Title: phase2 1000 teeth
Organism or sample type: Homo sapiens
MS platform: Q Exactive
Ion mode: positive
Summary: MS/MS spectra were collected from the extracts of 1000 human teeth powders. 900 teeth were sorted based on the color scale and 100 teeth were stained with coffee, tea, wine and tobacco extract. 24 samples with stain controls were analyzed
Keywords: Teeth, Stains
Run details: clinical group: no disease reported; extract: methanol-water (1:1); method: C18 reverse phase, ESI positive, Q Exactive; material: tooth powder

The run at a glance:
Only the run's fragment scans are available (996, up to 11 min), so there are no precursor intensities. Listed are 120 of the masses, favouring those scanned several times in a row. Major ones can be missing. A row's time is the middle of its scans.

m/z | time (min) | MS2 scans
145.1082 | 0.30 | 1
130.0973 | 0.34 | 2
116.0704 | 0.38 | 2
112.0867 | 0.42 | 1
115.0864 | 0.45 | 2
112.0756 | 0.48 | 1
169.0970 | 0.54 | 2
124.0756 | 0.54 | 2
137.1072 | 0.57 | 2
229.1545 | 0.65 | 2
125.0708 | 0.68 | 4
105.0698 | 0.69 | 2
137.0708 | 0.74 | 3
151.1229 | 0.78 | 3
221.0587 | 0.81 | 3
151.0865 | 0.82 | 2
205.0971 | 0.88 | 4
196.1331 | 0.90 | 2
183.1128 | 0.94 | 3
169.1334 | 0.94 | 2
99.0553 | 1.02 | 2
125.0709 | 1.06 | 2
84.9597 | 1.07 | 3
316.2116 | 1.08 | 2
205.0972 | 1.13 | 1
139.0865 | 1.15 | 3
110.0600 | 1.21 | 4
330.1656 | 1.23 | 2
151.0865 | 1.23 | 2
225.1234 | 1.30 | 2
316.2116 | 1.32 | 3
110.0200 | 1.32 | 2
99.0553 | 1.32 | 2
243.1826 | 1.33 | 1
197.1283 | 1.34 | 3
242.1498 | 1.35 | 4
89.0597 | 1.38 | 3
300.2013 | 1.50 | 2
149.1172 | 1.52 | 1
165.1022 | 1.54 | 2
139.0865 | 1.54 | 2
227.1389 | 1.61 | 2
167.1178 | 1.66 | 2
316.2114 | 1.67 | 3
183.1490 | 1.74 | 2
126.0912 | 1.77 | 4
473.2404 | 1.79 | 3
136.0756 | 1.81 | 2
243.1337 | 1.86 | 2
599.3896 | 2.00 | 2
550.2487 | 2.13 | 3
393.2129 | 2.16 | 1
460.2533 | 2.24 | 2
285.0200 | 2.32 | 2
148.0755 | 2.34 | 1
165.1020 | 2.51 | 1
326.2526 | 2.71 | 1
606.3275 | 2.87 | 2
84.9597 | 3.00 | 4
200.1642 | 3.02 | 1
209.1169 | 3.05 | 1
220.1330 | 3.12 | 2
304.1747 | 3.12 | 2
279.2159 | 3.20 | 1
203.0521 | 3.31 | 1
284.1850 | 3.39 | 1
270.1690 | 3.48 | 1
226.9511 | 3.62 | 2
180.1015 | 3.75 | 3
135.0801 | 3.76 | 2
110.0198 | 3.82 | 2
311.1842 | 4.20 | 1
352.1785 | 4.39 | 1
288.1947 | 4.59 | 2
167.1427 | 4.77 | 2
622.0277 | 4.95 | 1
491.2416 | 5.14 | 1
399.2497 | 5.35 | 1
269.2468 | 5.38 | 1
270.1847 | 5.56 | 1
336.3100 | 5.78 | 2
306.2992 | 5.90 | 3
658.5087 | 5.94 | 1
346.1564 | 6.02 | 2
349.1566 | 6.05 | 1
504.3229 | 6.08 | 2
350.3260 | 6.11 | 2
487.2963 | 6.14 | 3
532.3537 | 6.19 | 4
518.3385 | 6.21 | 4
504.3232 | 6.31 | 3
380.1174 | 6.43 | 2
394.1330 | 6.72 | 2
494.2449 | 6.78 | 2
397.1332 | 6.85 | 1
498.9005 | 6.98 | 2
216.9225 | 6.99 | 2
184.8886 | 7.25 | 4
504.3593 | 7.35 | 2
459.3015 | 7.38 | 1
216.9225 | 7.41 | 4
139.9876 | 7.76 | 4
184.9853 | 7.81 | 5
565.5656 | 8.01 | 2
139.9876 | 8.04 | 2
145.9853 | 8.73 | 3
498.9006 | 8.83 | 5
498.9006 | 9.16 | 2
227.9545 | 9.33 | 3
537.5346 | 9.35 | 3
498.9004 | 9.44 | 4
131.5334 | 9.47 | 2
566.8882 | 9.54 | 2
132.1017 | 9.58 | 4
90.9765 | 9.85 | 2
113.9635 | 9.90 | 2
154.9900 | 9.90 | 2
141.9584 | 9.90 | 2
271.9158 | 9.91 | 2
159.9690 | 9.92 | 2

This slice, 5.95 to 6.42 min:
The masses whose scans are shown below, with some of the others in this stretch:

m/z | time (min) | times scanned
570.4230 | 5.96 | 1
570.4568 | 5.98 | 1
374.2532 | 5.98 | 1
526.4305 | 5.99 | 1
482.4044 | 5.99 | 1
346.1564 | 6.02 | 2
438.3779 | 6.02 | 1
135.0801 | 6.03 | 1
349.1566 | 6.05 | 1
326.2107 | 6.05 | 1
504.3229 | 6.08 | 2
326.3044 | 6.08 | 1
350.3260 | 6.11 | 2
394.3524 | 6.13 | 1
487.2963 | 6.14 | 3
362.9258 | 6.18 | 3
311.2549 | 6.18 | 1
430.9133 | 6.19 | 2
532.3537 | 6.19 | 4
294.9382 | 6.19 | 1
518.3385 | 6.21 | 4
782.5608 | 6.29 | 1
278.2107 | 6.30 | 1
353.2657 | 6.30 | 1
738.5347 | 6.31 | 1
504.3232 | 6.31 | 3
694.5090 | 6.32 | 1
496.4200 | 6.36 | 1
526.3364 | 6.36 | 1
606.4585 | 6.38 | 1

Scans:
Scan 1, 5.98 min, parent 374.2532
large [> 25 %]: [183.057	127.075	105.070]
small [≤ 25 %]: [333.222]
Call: Ion formula probably C19H36NO6+.
Peak assignments:
- m/z 105.070 C8H9+
- m/z 127.075 C7H11O2+
Possible structures for C19H32O6 [M+NH4]+ (probability):
- C=C(C)C(=O)OC(C)COCC(C)(C)COCC(C)OC(=O)C(=C)C 0.34
- other 0.66

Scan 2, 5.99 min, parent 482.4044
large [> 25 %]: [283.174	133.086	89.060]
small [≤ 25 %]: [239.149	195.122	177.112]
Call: Likely formula C25H52O7 ([M+NH4]+, ion C25H56NO7+). Class: Organooxygen compounds.
Peak assignments:
- m/z 195.122 C8H19O5+
- m/z 239.149 C10H23O6+
- m/z 283.174 C12H27O7+
Possible structures for C25H52O7 [M+NH4]+ (probability):
- CCCCCCCCCCCCCOCCOCCOCCOCCOCCOCCO 0.27
- CCCCCCCCCCCC(C)OCCOCCOCCOCCOCCOCCO (in silico) 0.08
- other 0.65

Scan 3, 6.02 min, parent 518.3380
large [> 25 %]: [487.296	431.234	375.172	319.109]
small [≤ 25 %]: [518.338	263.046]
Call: Neutral losses: CH5N to 487.296. Tentative formulas, best first: C30H49NO4P+ 0.30.

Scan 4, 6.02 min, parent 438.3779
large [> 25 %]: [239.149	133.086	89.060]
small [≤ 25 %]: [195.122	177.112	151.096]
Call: Likely formula C23H48O6 ([M+NH4]+, ion C23H52NO6+). Class: Organooxygen compounds.
Peak assignments:
- m/z 151.096 C6H15O4+
- m/z 195.122 C8H19O5+
- m/z 239.149 C10H23O6+
Possible structures for C23H48O6 [M+NH4]+ (probability):
- 2-[2-[2-[2-(2-tridecoxyethoxy)ethoxy]ethoxy]ethoxy]ethanol, CCCCCCCCCCCCCOCCOCCOCCOCCOCCO 0.20
- CCCCCCCCCCCC(C)OCCOCCOCCOCCOCCO (in silico) 0.11
- other 0.69

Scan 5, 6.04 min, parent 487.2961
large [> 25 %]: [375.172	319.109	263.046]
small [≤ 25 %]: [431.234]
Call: Tentatively CC(C)(C)c1cc2c(c(C(C)(C)C)c1)OP(=O)(O)Oc1c(cc(C(C)(C)C)cc1C(C)(C)C)C2 (C29H43O4P, [M+H]+). Class: Organic phosphoric acids and derivatives.
Peak assignments:
- m/z 263.046 C13H12O4P+
- m/z 319.109 C17H20O4P+
- m/z 375.172 C21H28O4P+
- m/z 431.234 C25H36O4P+ (C4H8 lost)
Possible structures for C29H43O4P [M+H]+ (probability):
- CC(C)(C)c1cc2c(c(C(C)(C)C)c1)OP(=O)(O)Oc1c(cc(C(C)(C)C)cc1C(C)(C)C)C2 0.54
- CC(C)(C)c1ccc2c(C(C)(C)C)c1Cc1c(C(C)(C)C)ccc(c1C(C)(C)C)OP(=O)(O)O2 0.04
- COP1(=O)Oc2c(cc(C(C)(C)C)cc2C(C)(C)C)-c2cc(C(C)(C)C)cc(C(C)(C)C)c2O1 0.04
- CC(C)(C)c1cc2c(c(C(C)(C)C)c1)Cc1c(cc(C(C)(C)C)cc1C(C)(C)C)OP(=O)(O)O2 0.04
- other 0.34

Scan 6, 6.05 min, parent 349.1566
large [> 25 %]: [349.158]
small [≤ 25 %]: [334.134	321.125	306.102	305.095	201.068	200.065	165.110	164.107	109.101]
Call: Neutral losses: C2H4 to 321.125. By mass alone: 109.101 C8H13+. Tentative formulas, best first: C18H25N2O3S+ 0.11.

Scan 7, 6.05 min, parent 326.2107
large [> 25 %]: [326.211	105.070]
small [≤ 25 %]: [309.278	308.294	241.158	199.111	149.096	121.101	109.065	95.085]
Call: Ion formula probably C21H28NO2+.
Peak assignments:
- m/z 95.085 C7H11+
- m/z 105.070 C8H9+
- m/z 109.065 C7H9O+
- m/z 121.101 C9H13+
- m/z 149.096 C10H13O+
- m/z 199.111 C14H15O+
- m/z 241.158 C17H21O+ (C4H7NO lost)
- m/z 326.211 C21H28NO2+ (precursor)

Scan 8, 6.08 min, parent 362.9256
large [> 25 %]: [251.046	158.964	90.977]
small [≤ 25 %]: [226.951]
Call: Likely salt cluster ion.

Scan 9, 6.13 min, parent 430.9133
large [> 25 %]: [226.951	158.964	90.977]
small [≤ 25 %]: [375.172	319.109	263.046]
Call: Likely salt cluster ion.

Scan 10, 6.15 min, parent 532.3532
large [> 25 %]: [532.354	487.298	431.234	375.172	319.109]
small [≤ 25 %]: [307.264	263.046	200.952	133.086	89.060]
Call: Ion formula probably C24H54NO9S+. This scan alone may not settle the call.

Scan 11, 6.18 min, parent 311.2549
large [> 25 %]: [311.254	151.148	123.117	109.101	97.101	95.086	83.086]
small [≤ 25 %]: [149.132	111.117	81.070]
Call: Likely formula C17H36O3 ([M+Na]+, ion C17H36NaO3+). Another ion of the same compound would help confirm this.
Peak assignments:
- m/z 81.070 C6H9+
- m/z 83.086 C6H11+
- m/z 95.086 C7H11+
- m/z 97.101 C7H13+
- m/z 109.101 C8H13+
- m/z 111.117 C8H15+
- m/z 123.117 C9H15+
- m/z 149.132 C11H17+
- m/z 151.148 C11H19+
- m/z 311.254 C17H36NaO3+ (precursor)

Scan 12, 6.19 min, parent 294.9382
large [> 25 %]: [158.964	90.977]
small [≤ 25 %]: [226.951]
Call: Likely salt cluster ion.

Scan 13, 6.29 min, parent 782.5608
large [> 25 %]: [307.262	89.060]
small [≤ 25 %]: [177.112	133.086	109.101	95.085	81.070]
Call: Likely formula C40H76O13 ([M+NH4]+, ion C40H80NO13+).
Peak assignments:
- m/z 81.070 C6H9+
- m/z 89.060 C4H9O2+
- m/z 95.085 C7H11+
- m/z 109.101 C8H13+
- m/z 133.086 C6H13O3+
- m/z 177.112 C8H17O4+
- m/z 307.262 C20H35O2+
Possible structures for C40H76O13 [M+NH4]+ (probability):
- CCCCCC=CCC=CCCCCCCCC(=O)OCCOCCOCCOCCOCCOCCOCCOCCOCCOCCOCCO (in silico) 0.20
- other 0.80

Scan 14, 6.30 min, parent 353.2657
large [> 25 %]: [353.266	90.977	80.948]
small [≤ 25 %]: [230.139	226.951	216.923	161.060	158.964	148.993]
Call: Ion formula C19H38NaO4+; adduct and structure open. This scan alone may not settle the call. Much of the strong signal is not assigned to this ion.

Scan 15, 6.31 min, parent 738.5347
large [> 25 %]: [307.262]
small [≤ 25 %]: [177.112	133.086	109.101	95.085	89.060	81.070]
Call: [M+NH4]+ of C38H72O12; a weak lead is CCCCCC=CCC=CCCCCCCCC(=O)OCCOCCOCCOCCOCCOCCOCCOCCOCCOCCO or something close to it.
Peak assignments:
- m/z 81.070 C6H9+
- m/z 89.060 C4H9O2+
- m/z 95.085 C7H11+
- m/z 109.101 C8H13+
- m/z 133.086 C6H13O3+
- m/z 177.112 C8H17O4+
- m/z 307.262 C20H35O2+

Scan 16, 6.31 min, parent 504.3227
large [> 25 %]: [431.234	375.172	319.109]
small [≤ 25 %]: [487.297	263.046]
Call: Tentatively CC(C)(C)c1cc2c(c(C(C)(C)C)c1)OP(=O)(O)Oc1c(cc(C(C)(C)C)cc1C(C)(C)C)C2 (C29H43O4P, [M+NH4]+).
Peak assignments:
- m/z 263.046 C13H12O4P+
- m/z 319.109 C17H20O4P+
- m/z 375.172 C21H28O4P+
- m/z 431.234 C25H36O4P+ (C4H11N lost)
- m/z 487.297 C29H44O4P+ (NH3 lost)
Possible structures for C29H43O4P [M+NH4]+ (probability):
- CC(C)(C)c1cc2c(c(C(C)(C)C)c1)OP(=O)(O)Oc1c(cc(C(C)(C)C)cc1C(C)(C)C)C2 0.63
- other 0.37

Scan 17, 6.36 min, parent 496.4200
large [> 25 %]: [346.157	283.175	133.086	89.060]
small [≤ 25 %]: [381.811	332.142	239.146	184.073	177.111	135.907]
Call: Likely formula C26H54O7 ([M+NH4]+, ion C26H58NO7+).
Peak assignments:
- m/z 283.175 C12H27O7+

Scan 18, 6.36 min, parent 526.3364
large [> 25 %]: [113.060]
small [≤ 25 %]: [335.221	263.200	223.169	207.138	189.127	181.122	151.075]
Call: Likely formula C28H44O8 ([M+NH4]+, ion C28H48NO8+).
Peak assignments:
- m/z 113.060 C6H9O2+
- m/z 151.075 C9H11O2+
- m/z 181.122 C11H17O2+
- m/z 189.127 C13H17O+
- m/z 207.138 C13H19O2+
- m/z 223.169 C14H23O2+
- m/z 263.200 C17H27O2+
- m/z 335.221 C20H31O4+

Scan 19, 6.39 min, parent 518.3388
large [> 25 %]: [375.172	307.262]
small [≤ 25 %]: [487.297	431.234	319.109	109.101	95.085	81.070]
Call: By mass alone: 109.101 C8H13+, 95.085 C7H11+, 81.070 C6H9+. Tentative formulas, best first: C30H49NO4P+ 0.22.

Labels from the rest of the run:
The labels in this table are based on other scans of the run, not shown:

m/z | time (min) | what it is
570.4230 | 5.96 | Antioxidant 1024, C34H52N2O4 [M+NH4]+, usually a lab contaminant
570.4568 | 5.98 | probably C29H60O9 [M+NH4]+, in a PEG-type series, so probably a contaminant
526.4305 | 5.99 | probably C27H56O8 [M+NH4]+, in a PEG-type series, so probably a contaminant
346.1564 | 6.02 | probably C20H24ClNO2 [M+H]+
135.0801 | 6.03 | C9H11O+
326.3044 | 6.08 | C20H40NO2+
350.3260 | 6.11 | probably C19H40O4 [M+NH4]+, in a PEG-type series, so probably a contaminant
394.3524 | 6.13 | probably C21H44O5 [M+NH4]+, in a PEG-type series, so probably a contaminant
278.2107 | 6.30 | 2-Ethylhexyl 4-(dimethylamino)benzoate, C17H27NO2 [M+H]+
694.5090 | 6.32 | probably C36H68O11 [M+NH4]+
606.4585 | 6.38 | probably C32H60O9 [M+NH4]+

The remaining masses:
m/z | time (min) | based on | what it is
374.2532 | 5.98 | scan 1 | tentatively C19H36NO6+
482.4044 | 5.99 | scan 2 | probably C25H52O7 [M+NH4]+, in a PEG-type series, so probably a contaminant
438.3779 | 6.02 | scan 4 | probably C23H48O6 [M+NH4]+, in a PEG-type series, so probably a contaminant
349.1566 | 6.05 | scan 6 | unknown
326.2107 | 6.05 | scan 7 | tentatively C21H28NO2+
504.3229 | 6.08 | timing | probably [M+NH4]+ of the molecule that gives 487.2963 (C29H43O4P), usually a lab contaminant
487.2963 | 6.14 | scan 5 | tentatively CC(C)(C)c1cc2c(c(C(C)(C)C)c1)OP(=O)(O)Oc1c(cc(C(C)(C)C)cc1C(C)(C)C)C2, C29H43O4P [M+H]+, usually a lab contaminant
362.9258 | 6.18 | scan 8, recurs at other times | probably a salt cluster ion (perhaps background, or a peak's tail)
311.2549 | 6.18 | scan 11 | probably C17H36O3 [M+Na]+
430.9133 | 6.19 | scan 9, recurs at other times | probably a salt cluster ion (perhaps background, or a peak's tail)
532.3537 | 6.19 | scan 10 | tentatively C24H54NO9S+
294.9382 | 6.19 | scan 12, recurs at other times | probably a salt cluster ion (perhaps background, or a peak's tail)
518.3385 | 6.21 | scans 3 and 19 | unknown
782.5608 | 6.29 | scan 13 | probably C40H76O13 [M+NH4]+
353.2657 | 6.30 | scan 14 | probably C19H38NaO4+ (the spectrum may be mixed)
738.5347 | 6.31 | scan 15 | tentatively CCCCCC=CCC=CCCCCCCCC(=O)OCCOCCOCCOCCOCCOCCOCCOCCOCCOCCO or an isomer, C38H72O12 [M+NH4]+, usually a lab contaminant
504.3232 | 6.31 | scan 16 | tentatively CC(C)(C)c1cc2c(c(C(C)(C)C)c1)OP(=O)(O)Oc1c(cc(C(C)(C)C)cc1C(C)(C)C)C2, C29H43O4P [M+NH4]+, usually a lab contaminant
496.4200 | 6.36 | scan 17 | probably C26H54O7 [M+NH4]+
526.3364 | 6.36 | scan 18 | probably C28H44O8 [M+NH4]+

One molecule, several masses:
- At 6.14 min, 2 masses probably come from one molecule, tentatively CC(C)(C)c1cc2c(c(C(C)(C)C)c1)OP(=O)(O)Oc1c(cc(C(C)(C)C)cc1C(C)(C)C)C2 (C29H43O4P), usually a lab contaminant: 487.2963 [M+H]+ and 504.3229 [M+NH4]+.